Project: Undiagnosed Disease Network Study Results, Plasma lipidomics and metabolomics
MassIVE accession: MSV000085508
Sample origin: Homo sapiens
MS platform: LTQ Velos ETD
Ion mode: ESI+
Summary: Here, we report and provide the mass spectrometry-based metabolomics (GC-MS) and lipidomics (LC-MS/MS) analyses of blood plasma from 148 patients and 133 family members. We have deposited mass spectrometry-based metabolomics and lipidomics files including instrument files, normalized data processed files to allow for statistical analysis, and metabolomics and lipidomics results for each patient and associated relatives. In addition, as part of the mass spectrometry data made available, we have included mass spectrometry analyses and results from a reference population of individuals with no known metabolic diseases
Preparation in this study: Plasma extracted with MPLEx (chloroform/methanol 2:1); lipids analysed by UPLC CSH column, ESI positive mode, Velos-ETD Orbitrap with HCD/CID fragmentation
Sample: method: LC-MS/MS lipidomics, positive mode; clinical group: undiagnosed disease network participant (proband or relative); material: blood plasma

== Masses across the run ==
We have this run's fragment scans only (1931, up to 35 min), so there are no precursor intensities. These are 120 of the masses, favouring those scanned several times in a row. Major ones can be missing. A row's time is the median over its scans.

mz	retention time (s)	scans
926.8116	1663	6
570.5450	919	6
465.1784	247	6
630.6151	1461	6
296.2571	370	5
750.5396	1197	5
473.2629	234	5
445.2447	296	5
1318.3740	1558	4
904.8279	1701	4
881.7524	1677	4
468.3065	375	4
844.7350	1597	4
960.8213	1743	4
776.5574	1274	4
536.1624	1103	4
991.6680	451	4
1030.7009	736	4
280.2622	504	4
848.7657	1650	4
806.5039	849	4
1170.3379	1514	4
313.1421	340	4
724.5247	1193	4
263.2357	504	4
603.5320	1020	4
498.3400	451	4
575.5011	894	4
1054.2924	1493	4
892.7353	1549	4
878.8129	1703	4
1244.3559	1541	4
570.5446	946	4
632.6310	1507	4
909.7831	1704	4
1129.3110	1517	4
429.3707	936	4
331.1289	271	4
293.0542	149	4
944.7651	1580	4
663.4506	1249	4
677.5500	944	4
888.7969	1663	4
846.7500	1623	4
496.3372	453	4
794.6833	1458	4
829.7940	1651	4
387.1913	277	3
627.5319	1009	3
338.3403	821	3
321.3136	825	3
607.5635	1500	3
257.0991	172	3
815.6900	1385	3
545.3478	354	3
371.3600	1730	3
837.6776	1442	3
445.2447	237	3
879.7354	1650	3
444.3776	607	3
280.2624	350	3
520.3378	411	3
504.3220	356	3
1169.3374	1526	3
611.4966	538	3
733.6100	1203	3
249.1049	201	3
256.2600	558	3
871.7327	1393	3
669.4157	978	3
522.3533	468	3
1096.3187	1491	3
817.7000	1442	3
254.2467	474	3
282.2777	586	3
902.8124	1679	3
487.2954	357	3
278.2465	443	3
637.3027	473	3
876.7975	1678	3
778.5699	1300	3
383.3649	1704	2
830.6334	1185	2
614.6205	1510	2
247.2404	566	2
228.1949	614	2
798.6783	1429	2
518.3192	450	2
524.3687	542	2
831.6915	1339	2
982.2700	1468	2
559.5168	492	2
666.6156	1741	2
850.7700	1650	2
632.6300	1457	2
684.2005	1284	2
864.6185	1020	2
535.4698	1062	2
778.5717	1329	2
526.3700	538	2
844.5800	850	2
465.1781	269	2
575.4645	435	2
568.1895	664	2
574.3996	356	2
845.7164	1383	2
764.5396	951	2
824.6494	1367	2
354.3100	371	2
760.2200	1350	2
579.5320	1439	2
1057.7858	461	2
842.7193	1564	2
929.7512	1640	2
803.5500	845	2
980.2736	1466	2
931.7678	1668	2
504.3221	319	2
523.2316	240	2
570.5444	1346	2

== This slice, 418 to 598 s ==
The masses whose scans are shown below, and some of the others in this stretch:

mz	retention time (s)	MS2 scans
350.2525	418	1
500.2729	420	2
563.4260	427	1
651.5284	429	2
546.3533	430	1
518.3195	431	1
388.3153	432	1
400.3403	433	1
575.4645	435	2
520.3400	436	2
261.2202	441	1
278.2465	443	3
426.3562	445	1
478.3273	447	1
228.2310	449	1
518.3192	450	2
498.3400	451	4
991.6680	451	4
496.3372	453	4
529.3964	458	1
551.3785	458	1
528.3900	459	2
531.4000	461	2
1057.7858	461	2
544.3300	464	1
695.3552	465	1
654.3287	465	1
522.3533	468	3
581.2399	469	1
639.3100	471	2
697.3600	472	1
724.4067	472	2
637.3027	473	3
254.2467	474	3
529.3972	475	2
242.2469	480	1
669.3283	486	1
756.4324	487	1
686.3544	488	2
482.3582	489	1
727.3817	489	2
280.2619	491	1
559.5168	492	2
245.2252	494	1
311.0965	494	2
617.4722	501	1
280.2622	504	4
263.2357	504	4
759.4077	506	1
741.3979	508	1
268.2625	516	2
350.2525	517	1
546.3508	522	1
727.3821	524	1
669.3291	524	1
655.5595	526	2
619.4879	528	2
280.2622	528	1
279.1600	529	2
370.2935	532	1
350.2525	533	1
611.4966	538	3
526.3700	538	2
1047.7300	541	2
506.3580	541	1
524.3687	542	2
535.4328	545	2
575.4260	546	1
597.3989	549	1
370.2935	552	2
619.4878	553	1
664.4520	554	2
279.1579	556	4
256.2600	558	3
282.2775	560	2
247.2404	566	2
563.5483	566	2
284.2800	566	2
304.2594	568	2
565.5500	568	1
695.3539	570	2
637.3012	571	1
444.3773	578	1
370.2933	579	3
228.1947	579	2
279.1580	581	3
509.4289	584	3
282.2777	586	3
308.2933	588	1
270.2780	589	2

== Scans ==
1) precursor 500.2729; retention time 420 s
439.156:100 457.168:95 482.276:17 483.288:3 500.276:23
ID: Composition C23H44NNaO7P+; not identified further. A better scan would help confirm this. Much of the strong signal is not assigned to this ion.

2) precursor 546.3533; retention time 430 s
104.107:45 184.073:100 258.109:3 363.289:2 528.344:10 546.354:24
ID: [M+H]+ of LPC 20:3, C28H52NO7P (rule-based lipid annotation).
Peak formulas, by exact mass:
546.354 = C28H53NO7P+ (precursor)
528.344 = C28H51NO6P+ (loss of H2O)
184.073 = C5H15NO4P+
104.107 = C5H14NO+

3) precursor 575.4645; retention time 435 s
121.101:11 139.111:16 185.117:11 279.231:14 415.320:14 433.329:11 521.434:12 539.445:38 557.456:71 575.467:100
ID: Tentative composition C36H63O5+. Estimated probability 0.68.
Peak formulas, by exact mass:
575.467 = C36H63O5+ (precursor)
557.456 = C36H61O4+ (loss of H2O)
539.445 = C36H59O3+ (loss of 2 H2O)
521.434 = C36H57O2+ (loss of 3 H2O)
433.329 = C27H45O4+
415.320 = C27H43O3+
279.231 = C18H31O2+
185.117 = C10H17O3+
139.111 = C9H15O+
121.101 = C9H13+

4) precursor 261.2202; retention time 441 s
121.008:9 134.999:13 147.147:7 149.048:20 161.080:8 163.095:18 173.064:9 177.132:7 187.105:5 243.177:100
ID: Composition C18H29O+; not identified further. A better scan would help confirm this. Much of the strong signal is not assigned to this ion.

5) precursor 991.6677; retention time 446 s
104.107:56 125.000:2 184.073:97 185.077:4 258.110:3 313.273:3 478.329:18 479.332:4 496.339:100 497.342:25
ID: Composition C48H101N2O14P2+; not identified further. Estimated probability 0.98. Likely class: Glycerophospholipids.
Peak formulas, by exact mass:
184.073 = C5H15NO4P+
104.107 = C5H14NO+

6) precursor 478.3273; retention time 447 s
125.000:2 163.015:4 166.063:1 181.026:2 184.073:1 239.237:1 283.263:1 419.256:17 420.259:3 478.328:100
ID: Composition C24H49NO6P+; not identified further. Estimated probability 0.99.
Peak formulas, by exact mass:
478.328 = C24H49NO6P+ (precursor)
419.256 = C21H40O6P+ (loss of C3H9N)
184.073 = C5H15NO4P+
181.026 = C5H10O5P+
163.015 = C5H8O4P+
125.000 = C2H6O4P+

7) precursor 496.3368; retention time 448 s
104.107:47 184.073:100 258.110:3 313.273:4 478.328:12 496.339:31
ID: Level 3: LPC 16:0 | C24H50NO7P | [M+H]+.
Peak formulas, by exact mass:
496.339 = C24H51NO7P+ (precursor)
478.328 = C24H49NO6P+ (loss of H2O)
184.073 = C5H15NO4P+
104.107 = C5H14NO+

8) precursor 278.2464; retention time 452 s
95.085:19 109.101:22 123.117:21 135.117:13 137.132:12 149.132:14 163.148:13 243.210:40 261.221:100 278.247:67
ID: Composition C18H32NO+; not identified further. Estimated probability 0.98.
Peak formulas, by exact mass:
278.247 = C18H32NO+ (precursor)
261.221 = C18H29O+ (loss of NH3)
243.210 = C18H27+ (loss of H2O + NH3)
163.148 = C12H19+
149.132 = C11H17+
137.132 = C10H17+
135.117 = C10H15+
123.117 = C9H15+
109.101 = C8H13+
95.085 = C7H11+

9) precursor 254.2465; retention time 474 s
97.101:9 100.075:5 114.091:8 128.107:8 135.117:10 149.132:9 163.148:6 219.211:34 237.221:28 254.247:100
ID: Ion C16H32NO+, likely [M+H]+ of C16H31NO; structure open. Estimated probability 0.91. Likely class: Fatty Acyls.
Peak formulas, by exact mass:
254.247 = C16H32NO+ (precursor)
237.221 = C16H29O+ (loss of NH3)
219.211 = C16H27+ (loss of H2O + NH3)
135.117 = C10H15+
128.107 = C7H14NO+
114.091 = C6H12NO+
100.075 = C5H10NO+
97.101 = C7H13+

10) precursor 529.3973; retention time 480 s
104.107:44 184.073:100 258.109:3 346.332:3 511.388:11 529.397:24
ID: Level 4: C32H53N2O4+.
Peak formulas, by exact mass:
529.397 = C32H53N2O4+ (precursor)
511.388 = C32H51N2O3+ (loss of H2O)
104.107 = C5H14NO+

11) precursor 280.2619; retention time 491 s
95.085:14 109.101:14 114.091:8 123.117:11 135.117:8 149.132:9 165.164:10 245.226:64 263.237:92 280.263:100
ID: Composition C18H34NO+; not identified further. Estimated probability 1.00.
Peak formulas, by exact mass:
280.263 = C18H34NO+ (precursor)
263.237 = C18H31O+ (loss of NH3)
245.226 = C18H29+ (loss of H2O + NH3)
165.164 = C12H21+
149.132 = C11H17+
135.117 = C10H15+
123.117 = C9H15+
114.091 = C6H12NO+
109.101 = C8H13+
95.085 = C7H11+

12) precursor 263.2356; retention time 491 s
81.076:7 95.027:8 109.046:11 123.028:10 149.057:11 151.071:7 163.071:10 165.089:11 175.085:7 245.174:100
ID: Composition C18H31O+; not identified further. A better scan would help confirm this. Much of the strong signal is not assigned to this ion.

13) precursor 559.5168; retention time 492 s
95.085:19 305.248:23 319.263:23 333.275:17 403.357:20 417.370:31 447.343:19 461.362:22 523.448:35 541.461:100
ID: Composition C36H67N2O2+; not identified further. Another ion of the same compound would help confirm this.

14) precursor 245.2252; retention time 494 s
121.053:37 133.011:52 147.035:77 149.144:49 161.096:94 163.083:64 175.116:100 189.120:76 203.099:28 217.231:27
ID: Tentative composition C18H29+. Another ion of the same compound would help confirm this. Much of the strong signal is not assigned to this ion.

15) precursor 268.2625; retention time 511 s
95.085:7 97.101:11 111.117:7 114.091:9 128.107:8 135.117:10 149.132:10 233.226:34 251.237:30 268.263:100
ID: A weak lead: FA 17:1 amide, C17H33NO, [M+H]+. Estimated probability 0.56.
Peak formulas, by exact mass:
268.263 = C17H34NO+ (precursor)
251.237 = C17H31O+ (loss of NH3)
233.226 = C17H29+ (loss of H2O + NH3)
135.117 = C10H15+
128.107 = C7H14NO+
114.091 = C6H12NO+
111.117 = C8H15+
97.101 = C7H13+
95.085 = C7H11+

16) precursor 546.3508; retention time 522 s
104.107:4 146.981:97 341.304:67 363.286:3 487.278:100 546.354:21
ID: Level 3: C26H54NO7P | [M+Na]+ | LPC 18:0 or isomer. Branching and the place of the chain on the backbone are not determined.
Peak formulas, by exact mass:
546.354 = C26H54NNaO7P+ (precursor)
487.278 = C23H45NaO7P+ (loss of C3H9N)
341.304 = C21H41O3+
146.981 = C2H5NaO4P+
104.107 = C5H14NO+

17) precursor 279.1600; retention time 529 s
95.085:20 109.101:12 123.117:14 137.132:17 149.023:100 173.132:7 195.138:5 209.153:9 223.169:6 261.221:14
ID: Small ions: 173.132 C13H17+, 137.132 C10H17+, 123.117 C9H15+, 109.101 C8H13+, 95.085 C7H11+. Formula candidates: C13H27O4S+, score 0.21. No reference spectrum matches.

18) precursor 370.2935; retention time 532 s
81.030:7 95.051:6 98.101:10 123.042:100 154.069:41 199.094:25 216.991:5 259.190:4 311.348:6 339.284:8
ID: Tentative composition C21H40NO4+. Much of the strong signal is not assigned to this ion.

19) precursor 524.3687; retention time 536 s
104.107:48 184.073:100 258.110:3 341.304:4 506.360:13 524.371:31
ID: lysophosphatidylcholine; LPC 18:0; C26H54NO7P; [M+H]+.
Peak formulas, by exact mass:
524.371 = C26H55NO7P+ (precursor)
506.360 = C26H53NO6P+ (loss of H2O)
184.073 = C5H15NO4P+
104.107 = C5H14NO+

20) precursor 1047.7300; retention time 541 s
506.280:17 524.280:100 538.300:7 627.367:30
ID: Appears at about the same time as scan 19, and the two masses fit one molecule, C26H54NO7P, as [M+H]+ there and [2M+H]+ here. That would make the ion C52H109N2O14P2+.

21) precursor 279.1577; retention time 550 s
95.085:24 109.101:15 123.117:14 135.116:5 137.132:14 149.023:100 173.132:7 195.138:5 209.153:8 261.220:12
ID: Ion C16H23O4+, likely [M+H]+ of C16H22O4; structure open. Estimated probability 0.99. Likely class: Benzene and substituted derivatives.
Peak formulas, by exact mass:
209.153 = C13H21O2+ (loss of C3H2O2)
195.138 = C12H19O2+ (loss of C4H4O2)
173.132 = C13H17+
149.023 = C8H5O3+
137.132 = C10H17+
135.116 = C10H15+
123.117 = C9H15+
109.101 = C8H13+
95.085 = C7H11+

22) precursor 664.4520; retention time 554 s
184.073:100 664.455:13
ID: Tentative composition C34H67NO9P+. Estimated probability 0.73. Likely class: Glycerophospholipids.
Peak formulas, by exact mass:
664.455 = C34H67NO9P+ (precursor)
184.073 = C5H15NO4P+

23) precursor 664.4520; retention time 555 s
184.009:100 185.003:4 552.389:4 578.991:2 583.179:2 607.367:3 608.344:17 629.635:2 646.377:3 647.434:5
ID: Tentative composition C34H67NO9P+. A better scan would help confirm this.

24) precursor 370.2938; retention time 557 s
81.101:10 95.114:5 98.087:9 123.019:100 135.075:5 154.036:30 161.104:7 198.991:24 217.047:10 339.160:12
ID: Tentative composition C21H40NO4+. A better scan would help confirm this. Much of the strong signal is not assigned to this ion.

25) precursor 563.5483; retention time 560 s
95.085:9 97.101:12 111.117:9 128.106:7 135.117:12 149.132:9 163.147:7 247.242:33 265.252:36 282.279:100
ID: Composition C36H71N2O2+; not identified further. Estimated probability 1.00. Likely class: Fatty Acyls.
Peak formulas, by exact mass:
282.279 = C18H36NO+
265.252 = C18H33O+
247.242 = C18H31+
163.147 = C12H19+
149.132 = C11H17+
135.117 = C10H15+
128.106 = C7H14NO+
111.117 = C8H15+
97.101 = C7H13+
95.085 = C7H11+

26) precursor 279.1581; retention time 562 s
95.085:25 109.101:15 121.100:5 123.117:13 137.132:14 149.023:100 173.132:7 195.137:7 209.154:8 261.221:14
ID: Ion C16H23O4+, likely [M+H]+ of C16H22O4; structure open. Estimated probability 0.99. Likely class: Benzene and substituted derivatives.
Peak formulas, by exact mass:
209.154 = C13H21O2+ (loss of C3H2O2)
195.137 = C12H19O2+ (loss of C4H4O2)
173.132 = C13H17+
149.023 = C8H5O3+
137.132 = C10H17+
123.117 = C9H15+
121.100 = C9H13+
109.101 = C8H13+
95.085 = C7H11+

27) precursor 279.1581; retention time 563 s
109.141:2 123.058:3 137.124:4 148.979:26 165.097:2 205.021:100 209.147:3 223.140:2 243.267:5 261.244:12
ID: Composition C16H23O4+; not identified further. A better scan would help confirm this. Much of the strong signal is not assigned to this ion.

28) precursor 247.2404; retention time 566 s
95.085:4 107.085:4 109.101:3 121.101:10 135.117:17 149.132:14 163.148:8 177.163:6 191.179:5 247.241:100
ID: Composition C18H31+; not identified further. May be an in-source fragment. Estimated probability 1.00.
Peak formulas, by exact mass:
247.241 = C18H31+ (precursor)
191.179 = C14H23+ (loss of C4H8)
177.163 = C13H21+ (loss of C5H10)
163.148 = C12H19+ (loss of C6H12)
149.132 = C11H17+ (loss of C7H14)
135.117 = C10H15+
121.101 = C9H13+
109.101 = C8H13+
107.085 = C8H11+
95.085 = C7H11+

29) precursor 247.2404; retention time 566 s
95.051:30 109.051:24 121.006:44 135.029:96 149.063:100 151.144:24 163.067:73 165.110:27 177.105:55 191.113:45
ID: Composition C18H31+; not identified further. A better scan would help confirm this. Much of the strong signal is not assigned to this ion.

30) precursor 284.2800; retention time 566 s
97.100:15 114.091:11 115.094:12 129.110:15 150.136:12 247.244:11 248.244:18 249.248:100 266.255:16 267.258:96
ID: No confident formula. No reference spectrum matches.

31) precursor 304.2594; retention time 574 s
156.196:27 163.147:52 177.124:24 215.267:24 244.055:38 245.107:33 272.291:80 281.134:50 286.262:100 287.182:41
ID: Composition C18H35NNaO+; not identified further. Another ion of the same compound would help confirm this.

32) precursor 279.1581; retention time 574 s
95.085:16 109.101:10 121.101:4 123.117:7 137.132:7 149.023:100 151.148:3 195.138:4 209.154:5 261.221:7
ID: Ion C16H23O4+, likely [M+H]+ of C16H22O4; structure open. Estimated probability 0.96. Likely class: Benzene and substituted derivatives.
Chance of each structure for C16H22O4 [M+H]+:
Dibutyl phthalate, CCCCOC(=O)c1ccccc1C(=O)OCCCC, p=0.20
Diisobutyl phthalate, CC(C)COC(=O)c1ccccc1C(=O)OCC(C)C, p=0.11
MEHP, CCCCC(CC)COC(=O)c1ccccc1C(=O)O, p=0.06
Octyl hydrogen phthalate, CCCCCCCCOC(=O)c1ccccc1C(=O)O, p=0.04
other, p=0.59
Peak formulas, by exact mass:
149.023 = C8H5O3+
137.132 = C10H17+
123.117 = C9H15+
109.101 = C8H13+
95.085 = C7H11+

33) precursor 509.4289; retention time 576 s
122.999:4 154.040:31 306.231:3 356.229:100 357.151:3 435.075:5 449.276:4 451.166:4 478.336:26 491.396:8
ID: Tentative composition C30H57N2O4+. A better scan would help confirm this.

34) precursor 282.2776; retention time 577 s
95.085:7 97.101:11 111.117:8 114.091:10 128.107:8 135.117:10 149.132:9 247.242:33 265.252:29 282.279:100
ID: A weak lead: FA 18:1 amide, C18H35NO, [M+H]+. Estimated probability 0.50.
Peak formulas, by exact mass:
282.279 = C18H36NO+ (precursor)
265.252 = C18H33O+ (loss of NH3)
247.242 = C18H31+ (loss of H2O + NH3)
149.132 = C11H17+
135.117 = C10H15+
128.107 = C7H14NO+
114.091 = C6H12NO+
111.117 = C8H15+
97.101 = C7H13+
95.085 = C7H11+

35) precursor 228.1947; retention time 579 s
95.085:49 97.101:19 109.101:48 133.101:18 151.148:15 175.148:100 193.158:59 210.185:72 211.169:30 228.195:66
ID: Composition C13H26NO2+; not identified further. Estimated probability 1.00.
Peak formulas, by exact mass:
228.195 = C13H26NO2+ (precursor)
211.169 = C13H23O2+ (loss of NH3)
210.185 = C13H24NO+ (loss of H2O)
193.158 = C13H21O+ (loss of H2O + NH3)
175.148 = C13H19+ (loss of 2 H2O + NH3)
151.148 = C11H19+ (loss of C2H7NO2)
133.101 = C10H13+
109.101 = C8H13+
97.101 = C7H13+
95.085 = C7H11+

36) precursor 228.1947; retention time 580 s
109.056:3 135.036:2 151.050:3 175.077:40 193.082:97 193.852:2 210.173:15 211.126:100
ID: Tentative composition C13H26NO2+. A better scan would help confirm this. Much of the strong signal is not assigned to this ion.

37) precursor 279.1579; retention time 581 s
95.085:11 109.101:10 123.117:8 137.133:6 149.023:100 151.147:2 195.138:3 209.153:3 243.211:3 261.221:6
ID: [M+H]+ of C16H22O4; a weak lead is Dibutyl phthalate, CCCCOC(=O)c1ccccc1C(=O)OCCCC or something close to it. Estimated probability 0.50.
Peak formulas, by exact mass:
149.023 = C8H5O3+
137.133 = C10H17+
123.117 = C9H15+
109.101 = C8H13+
95.085 = C7H11+

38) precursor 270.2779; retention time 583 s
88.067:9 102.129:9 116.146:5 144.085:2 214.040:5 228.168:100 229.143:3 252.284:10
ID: Tentative composition C17H36NO+. Much of the strong signal is not assigned to this ion.

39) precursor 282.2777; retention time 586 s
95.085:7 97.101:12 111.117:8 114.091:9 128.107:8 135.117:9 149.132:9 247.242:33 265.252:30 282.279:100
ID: A weak lead: FA 18:1 amide, C18H35NO, [M+H]+. Estimated probability 0.50.
Peak formulas, by exact mass:
282.279 = C18H36NO+ (precursor)
265.252 = C18H33O+ (loss of NH3)
247.242 = C18H31+ (loss of H2O + NH3)
149.132 = C11H17+
135.117 = C10H15+
128.107 = C7H14NO+
114.091 = C6H12NO+
111.117 = C8H15+
97.101 = C7H13+
95.085 = C7H11+

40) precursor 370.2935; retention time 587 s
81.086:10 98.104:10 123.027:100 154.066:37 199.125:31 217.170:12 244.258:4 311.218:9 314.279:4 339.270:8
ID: Tentative composition C21H40NO4+. A better scan would help confirm this.

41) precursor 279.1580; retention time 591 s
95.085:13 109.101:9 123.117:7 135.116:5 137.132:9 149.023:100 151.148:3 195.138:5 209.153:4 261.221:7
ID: Ion C16H23O4+, likely [M+H]+ of C16H22O4; structure open. Estimated probability 0.95. Likely class: Benzene and substituted derivatives.
Peak formulas, by exact mass:
209.153 = C13H21O2+ (loss of C3H2O2)
195.138 = C12H19O2+ (loss of C4H4O2)
149.023 = C8H5O3+
137.132 = C10H17+
135.116 = C10H15+
123.117 = C9H15+
109.101 = C8H13+
95.085 = C7H11+

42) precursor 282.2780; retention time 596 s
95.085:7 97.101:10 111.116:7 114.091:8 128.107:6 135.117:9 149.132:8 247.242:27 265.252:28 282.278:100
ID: A weak lead: FA 18:1 amide, C18H35NO, [M+H]+. Estimated probability 0.53.
Peak formulas, by exact mass:
282.278 = C18H36NO+ (precursor)
265.252 = C18H33O+ (loss of NH3)
247.242 = C18H31+ (loss of H2O + NH3)
149.132 = C11H17+
135.117 = C10H15+
128.107 = C7H14NO+
114.091 = C6H12NO+
111.116 = C8H15+
97.101 = C7H13+
95.085 = C7H11+

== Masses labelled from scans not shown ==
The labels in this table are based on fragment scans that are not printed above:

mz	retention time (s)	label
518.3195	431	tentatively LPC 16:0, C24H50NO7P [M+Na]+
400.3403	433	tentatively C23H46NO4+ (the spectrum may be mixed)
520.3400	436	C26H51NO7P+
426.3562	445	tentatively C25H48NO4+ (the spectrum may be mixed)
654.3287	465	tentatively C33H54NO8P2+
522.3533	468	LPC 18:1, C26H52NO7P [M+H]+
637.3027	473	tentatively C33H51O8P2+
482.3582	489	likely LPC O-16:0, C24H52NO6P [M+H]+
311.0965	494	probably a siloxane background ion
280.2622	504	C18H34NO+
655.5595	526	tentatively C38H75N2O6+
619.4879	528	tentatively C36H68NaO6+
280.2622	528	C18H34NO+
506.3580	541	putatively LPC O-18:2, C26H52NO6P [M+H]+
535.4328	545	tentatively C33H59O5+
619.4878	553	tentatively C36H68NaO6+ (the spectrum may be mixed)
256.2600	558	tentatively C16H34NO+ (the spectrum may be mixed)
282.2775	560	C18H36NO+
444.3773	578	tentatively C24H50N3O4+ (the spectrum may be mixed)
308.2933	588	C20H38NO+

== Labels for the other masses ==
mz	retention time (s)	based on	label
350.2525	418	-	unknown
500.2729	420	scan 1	probably C23H44NNaO7P+ (the spectrum may be mixed)
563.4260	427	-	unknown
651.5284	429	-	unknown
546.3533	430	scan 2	LPC 20:3, C28H52NO7P [M+H]+
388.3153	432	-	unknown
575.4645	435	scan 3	tentatively C36H63O5+
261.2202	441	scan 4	probably C18H29O+ (the spectrum may be mixed)
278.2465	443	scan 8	C18H32NO+
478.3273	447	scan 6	C24H49NO6P+
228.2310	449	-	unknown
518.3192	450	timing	probably [M+Na]+ of the molecule that gives 496.3372 (LPC 16:0)
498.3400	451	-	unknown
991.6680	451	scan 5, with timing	probably [2M+H]+ of the molecule that gives 496.3372 (LPC 16:0)
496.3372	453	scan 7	LPC 16:0, C24H50NO7P [M+H]+
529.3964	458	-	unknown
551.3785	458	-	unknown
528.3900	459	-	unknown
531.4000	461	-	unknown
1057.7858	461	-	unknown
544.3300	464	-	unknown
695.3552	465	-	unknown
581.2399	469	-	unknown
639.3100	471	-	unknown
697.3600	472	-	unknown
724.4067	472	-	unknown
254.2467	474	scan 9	probably C16H31NO [M+H]+
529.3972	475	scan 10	C32H53N2O4+
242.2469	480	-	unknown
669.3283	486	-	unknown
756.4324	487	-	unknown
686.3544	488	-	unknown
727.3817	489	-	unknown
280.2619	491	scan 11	C18H34NO+
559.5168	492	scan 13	probably C36H67N2O2+
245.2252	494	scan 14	tentatively C18H29+ (the spectrum may be mixed)
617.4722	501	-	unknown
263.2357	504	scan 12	probably C18H31O+ (the spectrum may be mixed)
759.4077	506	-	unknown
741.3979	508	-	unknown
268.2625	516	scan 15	tentatively FA 17:1 amide, C17H33NO [M+H]+, usually a lab contaminant
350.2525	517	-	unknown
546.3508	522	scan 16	tentatively LPC 18:0 or an isomer, C26H54NO7P [M+Na]+
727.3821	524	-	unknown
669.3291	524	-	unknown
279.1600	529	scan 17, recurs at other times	unknown (perhaps background, or a peak's tail)
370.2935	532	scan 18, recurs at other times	tentatively C21H40NO4+ (the spectrum may be mixed) (perhaps background, or a peak's tail)
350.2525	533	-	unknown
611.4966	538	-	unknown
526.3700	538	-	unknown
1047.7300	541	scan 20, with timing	probably [2M+H]+ of the molecule that gives 524.3687 (LPC 18:0)
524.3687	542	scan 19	LPC 18:0, C26H54NO7P [M+H]+
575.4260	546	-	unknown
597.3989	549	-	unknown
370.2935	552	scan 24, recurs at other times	tentatively C21H40NO4+ (the spectrum may be mixed) (perhaps background, or a peak's tail)
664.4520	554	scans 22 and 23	tentatively C34H67NO9P+
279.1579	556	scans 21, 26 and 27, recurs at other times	probably C16H22O4 [M+H]+ (perhaps background, or a peak's tail)
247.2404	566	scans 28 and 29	C18H31+
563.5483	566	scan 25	C36H71N2O2+
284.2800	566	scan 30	unknown
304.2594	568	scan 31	probably C18H35NNaO+
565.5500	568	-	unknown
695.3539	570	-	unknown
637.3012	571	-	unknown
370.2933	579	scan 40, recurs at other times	tentatively C21H40NO4+ (perhaps background, or a peak's tail)
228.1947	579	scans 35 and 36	C13H26NO2+
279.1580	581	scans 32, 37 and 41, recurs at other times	tentatively Dibutyl phthalate or an isomer, C16H22O4 [M+H]+, usually a lab contaminant (perhaps background, or a peak's tail)
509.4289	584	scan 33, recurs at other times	tentatively C30H57N2O4+ (perhaps background, or a peak's tail)
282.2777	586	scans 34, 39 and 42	tentatively FA 18:1 amide, C18H35NO [M+H]+, usually a lab contaminant
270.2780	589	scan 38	tentatively C17H36NO+ (the spectrum may be mixed)

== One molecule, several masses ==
- At 453 s, 3 masses probably come from one molecule, LPC 16:0 (C24H50NO7P): 496.3372 [M+H]+, 518.3192 [M+Na]+ and 991.6680 [2M+H]+.
- At 542 s, 2 masses probably come from one molecule, LPC 18:0 (C26H54NO7P): 524.3687 [M+H]+ and 1047.7300 [2M+H]+.